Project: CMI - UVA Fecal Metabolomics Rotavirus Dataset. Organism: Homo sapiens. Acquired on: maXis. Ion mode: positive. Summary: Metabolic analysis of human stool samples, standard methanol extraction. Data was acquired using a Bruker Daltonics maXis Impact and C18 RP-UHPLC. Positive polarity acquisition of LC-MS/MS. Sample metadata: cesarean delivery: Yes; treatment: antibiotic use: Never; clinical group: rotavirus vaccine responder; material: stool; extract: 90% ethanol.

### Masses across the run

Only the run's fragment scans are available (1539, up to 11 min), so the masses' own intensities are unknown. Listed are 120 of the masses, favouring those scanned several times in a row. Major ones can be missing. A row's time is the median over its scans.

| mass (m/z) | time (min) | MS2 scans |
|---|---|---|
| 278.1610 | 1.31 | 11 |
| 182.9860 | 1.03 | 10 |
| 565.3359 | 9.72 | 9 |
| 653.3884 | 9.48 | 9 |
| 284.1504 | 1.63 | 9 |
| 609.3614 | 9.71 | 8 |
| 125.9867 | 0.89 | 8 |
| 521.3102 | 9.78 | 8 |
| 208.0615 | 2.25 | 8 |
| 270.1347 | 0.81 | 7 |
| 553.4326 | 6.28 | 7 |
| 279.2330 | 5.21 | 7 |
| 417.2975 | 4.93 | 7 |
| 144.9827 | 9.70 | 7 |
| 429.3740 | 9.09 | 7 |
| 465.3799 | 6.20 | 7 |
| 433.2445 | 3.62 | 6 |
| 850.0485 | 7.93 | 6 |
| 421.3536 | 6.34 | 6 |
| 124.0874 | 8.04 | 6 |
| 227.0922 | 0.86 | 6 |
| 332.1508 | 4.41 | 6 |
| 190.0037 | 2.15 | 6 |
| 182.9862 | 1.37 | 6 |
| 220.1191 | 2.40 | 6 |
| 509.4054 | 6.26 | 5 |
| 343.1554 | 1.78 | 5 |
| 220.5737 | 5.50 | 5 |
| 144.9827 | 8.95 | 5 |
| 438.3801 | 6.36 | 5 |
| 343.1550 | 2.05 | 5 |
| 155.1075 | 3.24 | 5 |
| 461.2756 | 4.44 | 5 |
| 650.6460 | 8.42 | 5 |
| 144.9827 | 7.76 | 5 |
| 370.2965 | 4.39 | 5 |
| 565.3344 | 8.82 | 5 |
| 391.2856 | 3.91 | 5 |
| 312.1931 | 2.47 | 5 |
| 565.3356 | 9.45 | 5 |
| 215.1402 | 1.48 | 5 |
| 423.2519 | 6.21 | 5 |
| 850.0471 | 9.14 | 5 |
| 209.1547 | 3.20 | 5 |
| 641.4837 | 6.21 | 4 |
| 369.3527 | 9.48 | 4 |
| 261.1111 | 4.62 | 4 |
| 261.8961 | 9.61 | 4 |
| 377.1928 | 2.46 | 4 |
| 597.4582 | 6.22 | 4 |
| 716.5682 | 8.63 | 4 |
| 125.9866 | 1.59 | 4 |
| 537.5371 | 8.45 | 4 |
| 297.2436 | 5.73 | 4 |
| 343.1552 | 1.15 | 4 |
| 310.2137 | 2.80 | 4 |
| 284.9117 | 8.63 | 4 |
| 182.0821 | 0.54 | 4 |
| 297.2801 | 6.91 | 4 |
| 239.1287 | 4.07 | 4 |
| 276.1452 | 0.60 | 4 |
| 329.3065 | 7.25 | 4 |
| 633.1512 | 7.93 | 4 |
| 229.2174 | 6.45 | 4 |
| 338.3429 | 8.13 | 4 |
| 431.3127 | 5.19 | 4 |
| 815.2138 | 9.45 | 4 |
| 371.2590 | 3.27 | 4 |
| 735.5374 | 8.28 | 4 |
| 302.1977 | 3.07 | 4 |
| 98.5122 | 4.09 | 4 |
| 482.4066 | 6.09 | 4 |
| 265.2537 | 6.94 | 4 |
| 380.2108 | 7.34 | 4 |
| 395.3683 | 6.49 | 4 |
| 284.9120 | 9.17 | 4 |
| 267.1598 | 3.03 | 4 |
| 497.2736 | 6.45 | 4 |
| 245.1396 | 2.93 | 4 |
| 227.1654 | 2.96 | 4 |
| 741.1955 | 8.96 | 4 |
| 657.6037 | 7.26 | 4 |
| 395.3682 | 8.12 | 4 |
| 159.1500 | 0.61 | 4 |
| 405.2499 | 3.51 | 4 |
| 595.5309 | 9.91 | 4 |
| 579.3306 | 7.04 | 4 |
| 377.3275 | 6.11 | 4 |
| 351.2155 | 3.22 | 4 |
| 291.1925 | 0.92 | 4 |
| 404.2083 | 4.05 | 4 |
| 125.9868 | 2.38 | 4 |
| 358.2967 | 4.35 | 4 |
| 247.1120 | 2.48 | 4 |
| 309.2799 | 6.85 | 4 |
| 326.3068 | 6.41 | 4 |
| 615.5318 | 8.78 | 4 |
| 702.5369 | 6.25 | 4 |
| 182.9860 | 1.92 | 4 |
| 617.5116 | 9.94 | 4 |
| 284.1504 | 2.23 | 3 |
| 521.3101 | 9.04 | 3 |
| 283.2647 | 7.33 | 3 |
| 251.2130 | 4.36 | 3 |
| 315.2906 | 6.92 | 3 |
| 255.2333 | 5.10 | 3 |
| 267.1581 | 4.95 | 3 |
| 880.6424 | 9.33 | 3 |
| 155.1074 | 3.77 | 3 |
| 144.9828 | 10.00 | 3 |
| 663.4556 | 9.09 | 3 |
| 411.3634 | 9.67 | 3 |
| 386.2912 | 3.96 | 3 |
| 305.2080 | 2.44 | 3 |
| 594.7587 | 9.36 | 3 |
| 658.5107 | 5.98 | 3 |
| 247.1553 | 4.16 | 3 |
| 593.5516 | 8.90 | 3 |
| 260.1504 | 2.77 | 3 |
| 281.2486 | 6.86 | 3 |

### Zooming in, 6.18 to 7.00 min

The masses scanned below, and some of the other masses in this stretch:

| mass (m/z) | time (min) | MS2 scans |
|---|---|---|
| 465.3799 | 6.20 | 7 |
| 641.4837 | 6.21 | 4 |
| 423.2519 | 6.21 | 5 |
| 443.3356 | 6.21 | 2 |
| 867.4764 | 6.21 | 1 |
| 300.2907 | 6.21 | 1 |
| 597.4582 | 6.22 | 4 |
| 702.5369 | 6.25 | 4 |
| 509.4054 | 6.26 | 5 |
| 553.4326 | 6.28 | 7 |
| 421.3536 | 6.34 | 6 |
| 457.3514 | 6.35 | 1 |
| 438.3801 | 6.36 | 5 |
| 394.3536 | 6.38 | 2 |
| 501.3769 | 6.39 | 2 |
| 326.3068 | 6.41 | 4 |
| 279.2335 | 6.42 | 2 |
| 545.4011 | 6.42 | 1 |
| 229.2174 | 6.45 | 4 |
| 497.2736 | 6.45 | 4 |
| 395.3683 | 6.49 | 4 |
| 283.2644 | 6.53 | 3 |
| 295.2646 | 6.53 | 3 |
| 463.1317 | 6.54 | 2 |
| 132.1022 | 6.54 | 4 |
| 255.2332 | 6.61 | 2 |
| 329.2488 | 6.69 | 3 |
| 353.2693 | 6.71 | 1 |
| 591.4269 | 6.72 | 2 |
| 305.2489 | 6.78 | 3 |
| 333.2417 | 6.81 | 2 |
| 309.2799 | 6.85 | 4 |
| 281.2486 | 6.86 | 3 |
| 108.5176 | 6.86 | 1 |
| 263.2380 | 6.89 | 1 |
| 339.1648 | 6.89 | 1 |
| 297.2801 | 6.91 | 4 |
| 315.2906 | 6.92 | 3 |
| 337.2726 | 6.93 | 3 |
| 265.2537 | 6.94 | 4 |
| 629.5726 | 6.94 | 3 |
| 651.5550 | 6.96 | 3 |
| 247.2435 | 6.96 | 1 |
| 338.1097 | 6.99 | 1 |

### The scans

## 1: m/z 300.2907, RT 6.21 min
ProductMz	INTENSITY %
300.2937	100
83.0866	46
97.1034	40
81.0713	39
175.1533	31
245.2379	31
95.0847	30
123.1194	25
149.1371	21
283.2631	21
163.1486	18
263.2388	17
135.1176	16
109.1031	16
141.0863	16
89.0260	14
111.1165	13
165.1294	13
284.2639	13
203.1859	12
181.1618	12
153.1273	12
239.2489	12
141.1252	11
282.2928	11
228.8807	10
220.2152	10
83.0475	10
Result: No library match. No formula scored well. Neutral losses: NH3 to 283.2631. Fragments with one fitting formula: 111.1165 C8H15+.

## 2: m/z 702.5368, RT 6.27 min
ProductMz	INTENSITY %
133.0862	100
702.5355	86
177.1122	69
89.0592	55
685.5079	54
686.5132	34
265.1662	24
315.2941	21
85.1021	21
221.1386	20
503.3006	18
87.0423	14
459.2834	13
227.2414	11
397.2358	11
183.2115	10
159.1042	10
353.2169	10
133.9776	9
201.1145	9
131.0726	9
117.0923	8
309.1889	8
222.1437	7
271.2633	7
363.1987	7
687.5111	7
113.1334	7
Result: Ion formula C35H76NO12+; adduct and structure open. Estimated probability 0.98. Likely class: Organooxygen compounds.
Peaks: 85.1021 C6H13+; 89.0592 C4H9O2+; 113.1334 C8H17+; 117.0923 C6H13O2+; 133.0862 C6H13O3+; 177.1122 C8H17O4+; 183.2115 C13H27+; 221.1386 C10H21O5+; 265.1662 C12H25O6+; 271.2633 C17H35O2+; 315.2941 C22H37N+•; 353.2169 C16H33O8+; 459.2834 C20H43O11+; 702.5355 precursor

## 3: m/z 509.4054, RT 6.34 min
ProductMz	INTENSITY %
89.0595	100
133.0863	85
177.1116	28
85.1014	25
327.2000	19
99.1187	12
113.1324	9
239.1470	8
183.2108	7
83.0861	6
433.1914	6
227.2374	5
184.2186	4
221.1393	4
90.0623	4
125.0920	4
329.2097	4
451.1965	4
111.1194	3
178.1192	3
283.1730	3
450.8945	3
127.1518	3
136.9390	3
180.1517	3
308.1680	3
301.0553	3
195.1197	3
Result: C27H57O8+; most likely C27H56O8 as [M+H]+. No structure assigned. Estimated probability 0.95. Likely class: Organooxygen compounds.
Possible structures for C27H56O8 [M+H]+ (probability): 0.13 CCCCCCCCCCCCCOCCOCCOCCOCCOCCOCCOCCO; 0.09 CC(C)CCCCCCCCCCOCCOCCOCCOCCOCCOCCOCCO; 0.78 other
Peaks: 83.0861 C6H11+; 85.1014 C6H13+; 113.1324 C8H17+; 183.2108 C13H27+; 227.2374 C15H31O+

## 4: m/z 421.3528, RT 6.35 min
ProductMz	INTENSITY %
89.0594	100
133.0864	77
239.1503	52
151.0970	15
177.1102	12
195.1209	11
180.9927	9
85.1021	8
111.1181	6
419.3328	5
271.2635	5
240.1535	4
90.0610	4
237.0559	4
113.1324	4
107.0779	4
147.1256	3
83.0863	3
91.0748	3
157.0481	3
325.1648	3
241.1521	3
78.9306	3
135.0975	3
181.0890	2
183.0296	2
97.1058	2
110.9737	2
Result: C23H49O6+; most likely C23H48O6 as [M+H]+. No structure assigned. Estimated probability 0.92. Likely class: Organooxygen compounds.
Possible structures for C23H48O6 [M+H]+ (probability): 0.46 2-[2-[2-[2-(2-tridecoxyethoxy)ethoxy]ethoxy]ethoxy]ethanol, CCCCCCCCCCCCCOCCOCCOCCOCCOCCO; 0.04 CC(C)CC(C)CC(C)CC(C)COCCOCCOCCOCCOCCO; 0.03 CC(C)CC(C)CCCC(C)CCOCCOCCOCCOCCOCCO; 0.47 other
Peaks: 85.1021 C6H13+; 151.0970 C6H15O4+; 239.1503 C10H23O6+; 271.2635 C17H35O2+

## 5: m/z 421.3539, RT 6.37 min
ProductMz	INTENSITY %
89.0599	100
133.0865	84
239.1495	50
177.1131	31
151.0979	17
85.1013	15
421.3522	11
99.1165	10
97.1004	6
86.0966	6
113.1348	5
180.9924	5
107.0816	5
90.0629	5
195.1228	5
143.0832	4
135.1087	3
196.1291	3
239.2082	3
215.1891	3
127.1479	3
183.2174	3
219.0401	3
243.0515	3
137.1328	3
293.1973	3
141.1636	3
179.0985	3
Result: C23H49O6+; most likely C23H48O6 as [M+H]+. No structure assigned. Estimated probability 0.92. Likely class: Organooxygen compounds.
Possible structures for C23H48O6 [M+H]+ (probability): 0.46 2-[2-[2-[2-(2-tridecoxyethoxy)ethoxy]ethoxy]ethoxy]ethanol, CCCCCCCCCCCCCOCCOCCOCCOCCOCCO; 0.04 CC(C)CC(C)CC(C)CC(C)COCCOCCOCCOCCOCCO; 0.03 CC(C)CC(C)CCCC(C)CCOCCOCCOCCOCCOCCO; 0.47 other
Peaks: 85.1013 C6H13+; 99.1165 C7H15+; 151.0979 C6H15O4+; 195.1228 C8H19O5+; 239.1495 C10H23O6+; 421.3522 precursor

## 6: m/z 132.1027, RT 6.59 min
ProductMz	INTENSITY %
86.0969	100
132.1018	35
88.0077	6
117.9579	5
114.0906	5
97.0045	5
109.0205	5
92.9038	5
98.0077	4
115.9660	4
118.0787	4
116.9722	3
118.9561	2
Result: C6H14NO2+; most likely C6H13NO2 as [M+H]+. No structure assigned. Estimated probability 0.86.
Possible structures for C6H13NO2 [M+H]+ (probability): 0.23 Leucine, CC(C)CC(N)C(=O)O; 0.77 other
Peaks: 86.0969 C5H12N+ loss of CH2O2; 132.1018 precursor

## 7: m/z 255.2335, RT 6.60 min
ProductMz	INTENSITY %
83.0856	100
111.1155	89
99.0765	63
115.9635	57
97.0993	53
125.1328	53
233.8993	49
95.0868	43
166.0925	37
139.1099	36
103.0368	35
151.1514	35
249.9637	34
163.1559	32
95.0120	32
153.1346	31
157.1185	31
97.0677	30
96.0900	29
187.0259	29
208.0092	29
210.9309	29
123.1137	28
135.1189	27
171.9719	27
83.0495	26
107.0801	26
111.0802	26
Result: Ion formula probably C16H31O2+. Some main peaks are unassigned, so the spectrum may be mixed.

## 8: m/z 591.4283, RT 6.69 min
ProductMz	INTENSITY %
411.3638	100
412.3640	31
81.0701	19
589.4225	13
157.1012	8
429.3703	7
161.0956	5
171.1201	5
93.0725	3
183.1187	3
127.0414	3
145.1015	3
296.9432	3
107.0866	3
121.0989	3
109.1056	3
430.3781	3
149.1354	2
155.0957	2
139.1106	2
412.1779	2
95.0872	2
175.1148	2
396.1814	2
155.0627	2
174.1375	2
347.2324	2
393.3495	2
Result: Ion formula C35H59O7+; adduct and structure open. This scan alone may not settle the call. Estimated probability 0.90.
Peaks: 81.0701 C6H9+; 157.1012 C12H13+; 161.0956 C11H13O+; 411.3638 C29H47O+

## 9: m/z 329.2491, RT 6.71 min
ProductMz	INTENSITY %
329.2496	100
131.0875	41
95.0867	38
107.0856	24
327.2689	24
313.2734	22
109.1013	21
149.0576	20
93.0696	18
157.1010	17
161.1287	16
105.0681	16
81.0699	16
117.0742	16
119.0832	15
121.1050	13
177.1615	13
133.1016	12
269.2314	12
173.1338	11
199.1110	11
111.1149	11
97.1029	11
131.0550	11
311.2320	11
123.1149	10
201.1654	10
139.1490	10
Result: Ion formula C22H33O2+; adduct and structure open.

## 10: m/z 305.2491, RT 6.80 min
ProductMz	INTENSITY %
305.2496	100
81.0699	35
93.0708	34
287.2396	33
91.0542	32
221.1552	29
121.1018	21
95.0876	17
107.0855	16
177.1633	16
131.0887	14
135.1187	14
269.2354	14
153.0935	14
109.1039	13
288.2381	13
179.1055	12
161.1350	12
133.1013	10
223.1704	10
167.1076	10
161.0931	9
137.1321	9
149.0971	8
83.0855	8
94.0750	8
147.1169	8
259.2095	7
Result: Ion formula C20H33O2+; adduct and structure open. Estimated probability 1.00.
Peaks: 81.0699 C6H9+; 83.0855 C6H11+; 91.0542 C7H7+; 93.0708 C7H9+; 107.0855 C8H11+; 121.1018 C9H13+; 133.1013 C10H13+; 137.1321 C10H17+; 147.1169 C11H15+; 149.0971 C10H13O+; 167.1076 C10H15O2+; 177.1633 C13H21+; 221.1552 C14H21O2+ loss of C6H12; 223.1704 C14H23O2+ loss of C6H10; 305.2496 precursor

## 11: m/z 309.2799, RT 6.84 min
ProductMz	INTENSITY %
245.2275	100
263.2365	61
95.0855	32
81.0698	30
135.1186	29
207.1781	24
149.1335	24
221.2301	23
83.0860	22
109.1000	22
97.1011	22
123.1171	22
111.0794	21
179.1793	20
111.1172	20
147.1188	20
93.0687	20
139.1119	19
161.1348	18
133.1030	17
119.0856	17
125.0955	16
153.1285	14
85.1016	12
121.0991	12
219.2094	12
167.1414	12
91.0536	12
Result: C20H37O2+; most likely C20H36O2 as [M+H]+. No structure assigned. Estimated probability 0.93.
Peaks: 81.0698 C6H9+; 83.0860 C6H11+; 85.1016 C6H13+; 91.0536 C7H7+; 95.0855 C7H11+; 97.1011 C7H13+; 111.1172 C8H15+; 119.0856 C9H11+; 123.1171 C9H15+; 125.0955 C8H13O+; 139.1119 C9H15O+; 149.1335 C11H17+; 153.1285 C10H17O+; 179.1793 C13H23+; 245.2275 C18H29+; 263.2365 C18H31O+ loss of C2H6O

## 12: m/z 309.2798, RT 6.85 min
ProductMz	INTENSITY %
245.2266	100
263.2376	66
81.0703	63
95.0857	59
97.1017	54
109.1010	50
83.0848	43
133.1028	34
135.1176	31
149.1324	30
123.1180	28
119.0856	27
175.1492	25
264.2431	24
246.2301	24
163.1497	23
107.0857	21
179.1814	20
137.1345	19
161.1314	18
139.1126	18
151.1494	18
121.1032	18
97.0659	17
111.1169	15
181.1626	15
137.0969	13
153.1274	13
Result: C20H37O2+; most likely C20H36O2 as [M+H]+. No structure assigned. Estimated probability 0.98. Likely class: Fatty Acyls.
Peaks: 81.0703 C6H9+; 83.0848 C6H11+; 95.0857 C7H11+; 97.0659 C6H9O+; 97.1017 C7H13+; 107.0857 C8H11+; 109.1010 C8H13+; 111.1169 C8H15+; 119.0856 C9H11+; 123.1180 C9H15+; 135.1176 C10H15+; 137.0969 C9H13O+; 139.1126 C9H15O+; 149.1324 C11H17+; 151.1494 C11H19+; 153.1274 C10H17O+; 245.2266 C18H29+; 263.2376 C18H31O+ loss of C2H6O

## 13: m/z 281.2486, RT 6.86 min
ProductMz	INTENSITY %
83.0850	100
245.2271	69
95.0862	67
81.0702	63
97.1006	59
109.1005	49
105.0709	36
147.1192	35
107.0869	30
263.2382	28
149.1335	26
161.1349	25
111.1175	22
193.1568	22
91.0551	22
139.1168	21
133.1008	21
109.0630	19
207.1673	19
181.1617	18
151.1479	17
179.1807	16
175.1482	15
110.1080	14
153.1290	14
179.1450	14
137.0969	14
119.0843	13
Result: Ion formula C18H33O2+; adduct and structure open. Estimated probability 1.00.
Peaks: 81.0702 C6H9+; 83.0850 C6H11+; 91.0551 C7H7+; 95.0862 C7H11+; 97.1006 C7H13+; 105.0709 C8H9+; 109.1005 C8H13+; 111.1175 C8H15+; 133.1008 C10H13+; 137.0969 C9H13O+; 149.1335 C11H17+; 151.1479 C11H19+; 179.1807 C13H23+; 245.2271 C18H29+ loss of 2 H2O; 263.2382 C18H31O+ loss of H2O

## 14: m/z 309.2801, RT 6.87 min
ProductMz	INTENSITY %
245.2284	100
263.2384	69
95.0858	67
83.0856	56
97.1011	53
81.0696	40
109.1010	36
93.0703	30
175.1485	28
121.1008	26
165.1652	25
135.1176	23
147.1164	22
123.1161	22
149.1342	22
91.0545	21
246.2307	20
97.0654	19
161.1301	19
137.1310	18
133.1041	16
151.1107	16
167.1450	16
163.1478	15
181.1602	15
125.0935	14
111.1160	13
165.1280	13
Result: Ion formula C20H37O2+; adduct and structure open. Estimated probability 1.00. Likely class: Fatty Acyls.
Peaks: 81.0696 C6H9+; 83.0856 C6H11+; 91.0545 C7H7+; 93.0703 C7H9+; 95.0858 C7H11+; 97.0654 C6H9O+; 97.1011 C7H13+; 109.1010 C8H13+; 121.1008 C9H13+; 135.1176 C10H15+; 147.1164 C11H15+; 163.1478 C12H19+; 165.1280 C11H17O+; 165.1652 C12H21+; 263.2384 C18H31O+ loss of C2H6O

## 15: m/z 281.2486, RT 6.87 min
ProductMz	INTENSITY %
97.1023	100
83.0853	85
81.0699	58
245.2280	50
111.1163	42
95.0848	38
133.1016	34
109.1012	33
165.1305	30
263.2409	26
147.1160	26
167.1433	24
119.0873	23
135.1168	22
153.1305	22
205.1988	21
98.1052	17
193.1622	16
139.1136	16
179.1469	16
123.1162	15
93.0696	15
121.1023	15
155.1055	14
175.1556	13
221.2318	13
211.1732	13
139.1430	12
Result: Ion formula C18H33O2+; adduct and structure open. This scan alone may not settle the call. Estimated probability 0.98.
Peaks: 81.0699 C6H9+; 83.0853 C6H11+; 93.0696 C7H9+; 95.0848 C7H11+; 97.1023 C7H13+; 109.1012 C8H13+; 111.1163 C8H15+; 121.1023 C9H13+; 123.1162 C9H15+; 133.1016 C10H13+; 135.1168 C10H15+; 167.1433 C11H19O+; 245.2280 C18H29+ loss of 2 H2O

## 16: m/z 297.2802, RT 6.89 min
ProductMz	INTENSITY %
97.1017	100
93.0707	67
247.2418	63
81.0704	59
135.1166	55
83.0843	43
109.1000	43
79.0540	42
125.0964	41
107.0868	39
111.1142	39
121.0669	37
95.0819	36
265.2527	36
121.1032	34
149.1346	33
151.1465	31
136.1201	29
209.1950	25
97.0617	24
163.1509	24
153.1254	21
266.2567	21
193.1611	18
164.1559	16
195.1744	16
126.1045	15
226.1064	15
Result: Tentatively the lipid FA 18:1 methyl ester (C19H36O2, [M+H]+).

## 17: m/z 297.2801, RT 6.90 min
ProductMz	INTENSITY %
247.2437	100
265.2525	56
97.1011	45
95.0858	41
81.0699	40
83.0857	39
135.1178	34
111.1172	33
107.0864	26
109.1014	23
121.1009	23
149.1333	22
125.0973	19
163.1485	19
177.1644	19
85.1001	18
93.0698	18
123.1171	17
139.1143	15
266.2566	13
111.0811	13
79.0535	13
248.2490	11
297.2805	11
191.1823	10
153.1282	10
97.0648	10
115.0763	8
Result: Ion formula C19H37O2+; adduct and structure open. Estimated probability 1.00. Likely class: Fatty Acyls.
Peaks: 79.0535 C6H7+; 81.0699 C6H9+; 83.0857 C6H11+; 93.0698 C7H9+; 95.0858 C7H11+; 97.0648 C6H9O+; 97.1011 C7H13+; 107.0864 C8H11+; 109.1014 C8H13+; 111.0811 C7H11O+; 111.1172 C8H15+; 115.0763 C6H11O2+; 121.1009 C9H13+; 123.1171 C9H15+; 125.0973 C8H13O+; 135.1178 C10H15+; 149.1333 C11H17+; 153.1282 C10H17O+; 163.1485 C12H19+; 247.2437 C18H31+; 265.2525 C18H33O+ loss of CH4O; 297.2805 precursor

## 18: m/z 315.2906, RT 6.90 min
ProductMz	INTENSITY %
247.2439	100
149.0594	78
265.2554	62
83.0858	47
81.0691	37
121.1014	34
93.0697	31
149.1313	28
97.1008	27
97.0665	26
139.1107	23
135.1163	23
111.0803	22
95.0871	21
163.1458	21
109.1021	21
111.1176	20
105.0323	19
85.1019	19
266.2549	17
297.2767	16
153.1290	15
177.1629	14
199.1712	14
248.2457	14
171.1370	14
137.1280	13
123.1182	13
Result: C19H39O3+; most likely C19H38O3 as [M+H]+. No structure assigned.

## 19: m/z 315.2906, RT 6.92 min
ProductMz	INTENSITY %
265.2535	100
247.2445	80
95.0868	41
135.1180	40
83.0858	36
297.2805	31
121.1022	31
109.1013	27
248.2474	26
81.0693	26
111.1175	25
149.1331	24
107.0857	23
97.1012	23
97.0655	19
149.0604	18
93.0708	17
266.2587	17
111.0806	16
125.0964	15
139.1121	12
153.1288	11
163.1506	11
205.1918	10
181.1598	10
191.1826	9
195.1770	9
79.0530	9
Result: C19H39O3+; most likely C19H38O3 as [M+H]+. No structure assigned. Estimated probability 0.96. Likely class: Fatty Acyls.
Peaks: 81.0693 C6H9+; 83.0858 C6H11+; 93.0708 C7H9+; 97.0655 C6H9O+; 97.1012 C7H13+; 107.0857 C8H11+; 109.1013 C8H13+; 111.0806 C7H11O+; 111.1175 C8H15+; 121.1022 C9H13+; 125.0964 C8H13O+; 135.1180 C10H15+; 139.1121 C9H15O+; 149.1331 C11H17+; 265.2535 C18H33O+; 297.2805 C19H37O2+ loss of H2O

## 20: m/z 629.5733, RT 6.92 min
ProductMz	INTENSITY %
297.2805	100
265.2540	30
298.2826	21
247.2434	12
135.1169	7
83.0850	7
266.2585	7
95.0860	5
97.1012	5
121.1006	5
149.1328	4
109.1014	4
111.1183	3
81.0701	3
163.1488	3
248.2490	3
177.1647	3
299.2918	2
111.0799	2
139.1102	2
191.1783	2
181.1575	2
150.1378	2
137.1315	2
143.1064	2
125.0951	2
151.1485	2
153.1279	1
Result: Comes out with scan 18, and together they fit one molecule, C19H38O3, as [M+H]+ there and [2M+H]+ here. The ion is then C38H77O6+.
Peaks: 83.0850 C6H11+; 95.0860 C7H11+; 97.1012 C7H13+; 121.1006 C9H13+; 135.1169 C10H15+; 149.1328 C11H17+; 247.2434 C18H31+; 265.2540 C18H33O+; 297.2805 C19H37O2+

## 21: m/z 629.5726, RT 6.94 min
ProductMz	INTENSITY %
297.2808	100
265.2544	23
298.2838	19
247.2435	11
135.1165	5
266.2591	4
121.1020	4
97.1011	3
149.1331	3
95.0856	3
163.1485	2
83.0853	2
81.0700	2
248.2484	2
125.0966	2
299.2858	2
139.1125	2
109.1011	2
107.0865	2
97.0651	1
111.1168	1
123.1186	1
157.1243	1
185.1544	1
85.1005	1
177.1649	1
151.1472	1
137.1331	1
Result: Comes out with scan 18, and together they fit one molecule, C19H38O3, as [M+H]+ there and [2M+H]+ here. That would make the ion C38H77O6+.
Peaks: 121.1020 C9H13+; 135.1165 C10H15+; 247.2435 C18H31+; 265.2544 C18H33O+; 297.2808 C19H37O2+

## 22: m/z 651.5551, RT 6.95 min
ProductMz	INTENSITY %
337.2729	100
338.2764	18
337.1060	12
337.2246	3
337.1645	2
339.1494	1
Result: Comes out with scan 18, and together they fit one molecule, C19H38O3, as [M+H]+ there and [2M+Na]+ here. The ion is then C38H76NaO6+.

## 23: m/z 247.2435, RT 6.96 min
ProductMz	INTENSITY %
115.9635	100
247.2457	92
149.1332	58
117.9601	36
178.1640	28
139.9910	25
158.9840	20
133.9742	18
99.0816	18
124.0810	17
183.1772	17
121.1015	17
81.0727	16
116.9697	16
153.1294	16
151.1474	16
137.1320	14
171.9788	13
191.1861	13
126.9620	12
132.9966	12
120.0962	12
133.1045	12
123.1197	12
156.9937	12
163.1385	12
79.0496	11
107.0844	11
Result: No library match. No formula scored well. Fragments with one fitting formula: 149.1332 C11H17+, 137.1320 C10H17+, 121.1015 C9H13+.

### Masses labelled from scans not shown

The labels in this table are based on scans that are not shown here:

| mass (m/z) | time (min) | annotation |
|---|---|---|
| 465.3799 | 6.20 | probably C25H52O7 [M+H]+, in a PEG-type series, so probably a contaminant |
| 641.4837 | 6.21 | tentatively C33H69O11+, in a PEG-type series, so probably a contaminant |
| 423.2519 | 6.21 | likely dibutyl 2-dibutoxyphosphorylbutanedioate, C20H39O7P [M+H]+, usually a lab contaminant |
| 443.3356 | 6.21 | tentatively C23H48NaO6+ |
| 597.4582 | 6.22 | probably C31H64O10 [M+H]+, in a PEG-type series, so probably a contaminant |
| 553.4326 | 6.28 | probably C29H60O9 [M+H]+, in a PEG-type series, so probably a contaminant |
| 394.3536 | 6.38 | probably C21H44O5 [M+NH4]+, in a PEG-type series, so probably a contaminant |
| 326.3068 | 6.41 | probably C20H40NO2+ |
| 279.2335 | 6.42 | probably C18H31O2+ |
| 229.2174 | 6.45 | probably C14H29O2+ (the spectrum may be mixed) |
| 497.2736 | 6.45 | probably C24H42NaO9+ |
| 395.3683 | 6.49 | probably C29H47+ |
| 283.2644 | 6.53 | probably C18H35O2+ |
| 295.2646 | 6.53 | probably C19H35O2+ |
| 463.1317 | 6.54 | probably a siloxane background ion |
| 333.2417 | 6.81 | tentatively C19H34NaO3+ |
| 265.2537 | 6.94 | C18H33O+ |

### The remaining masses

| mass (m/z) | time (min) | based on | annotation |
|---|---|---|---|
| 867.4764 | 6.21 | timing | probably [2M+Na]+ of the molecule that gives 423.2519 (likely dibutyl 2-dibutoxyphosphorylbutanedioate), usually a lab contaminant |
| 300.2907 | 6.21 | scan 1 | unknown |
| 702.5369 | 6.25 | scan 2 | C35H76NO12+, in a PEG-type series, so probably a contaminant |
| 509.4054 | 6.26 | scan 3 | probably C27H56O8 [M+H]+, in a PEG-type series, so probably a contaminant |
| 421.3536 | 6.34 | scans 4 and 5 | probably C23H48O6 [M+H]+, in a PEG-type series, so probably a contaminant |
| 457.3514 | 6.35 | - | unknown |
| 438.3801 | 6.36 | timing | probably [M+NH4]+ of the molecule that gives 421.3536 (C23H48O6), in a PEG-type series, so probably a contaminant |
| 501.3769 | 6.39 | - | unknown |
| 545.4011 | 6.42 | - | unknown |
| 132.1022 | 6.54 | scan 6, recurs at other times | probably C6H13NO2 [M+H]+ (perhaps background, or a peak's tail) |
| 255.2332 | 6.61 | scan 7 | tentatively C16H31O2+ (the spectrum may be mixed) |
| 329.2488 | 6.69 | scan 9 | probably C22H33O2+ |
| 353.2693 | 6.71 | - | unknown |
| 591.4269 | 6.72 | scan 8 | probably C35H59O7+ |
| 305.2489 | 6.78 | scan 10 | C20H33O2+ |
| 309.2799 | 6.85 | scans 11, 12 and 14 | probably C20H36O2 [M+H]+ |
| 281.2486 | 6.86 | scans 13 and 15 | C18H33O2+ |
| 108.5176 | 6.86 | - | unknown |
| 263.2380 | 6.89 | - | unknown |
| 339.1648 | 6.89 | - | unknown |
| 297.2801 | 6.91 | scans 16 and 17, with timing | tentatively FA 18:1 methyl ester, C19H36O2 [M+H]+, though it may just be [M+H-H2O]+ of the molecule that gives 315.2906 (C19H38O3) |
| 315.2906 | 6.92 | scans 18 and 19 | probably C19H38O3 [M+H]+ |
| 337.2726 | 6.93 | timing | probably [M+Na]+ of the molecule that gives 315.2906 (C19H38O3) |
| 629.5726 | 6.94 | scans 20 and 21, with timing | probably [2M+H]+ of the molecule that gives 315.2906 (C19H38O3) |
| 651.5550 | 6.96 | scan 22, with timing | probably [2M+Na]+ of the molecule that gives 315.2906 (C19H38O3) |
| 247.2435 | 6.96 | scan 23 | unknown |
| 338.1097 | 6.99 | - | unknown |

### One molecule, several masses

- At 6.21 min, 2 masses probably come from one molecule, likely dibutyl 2-dibutoxyphosphorylbutanedioate (C20H39O7P), usually a lab contaminant: 423.2519 [M+H]+ and 867.4764 [2M+Na]+.
- At 6.34 min, 2 masses probably come from one molecule, C23H48O6, in a PEG-type series, so probably a contaminant: 421.3536 [M+H]+ and 438.3801 [M+NH4]+.
- At 6.92 min, 4 masses probably come from one molecule, C19H38O3: 315.2906 [M+H]+, 337.2726 [M+Na]+, 629.5726 [2M+H]+ and 651.5550 [2M+Na]+.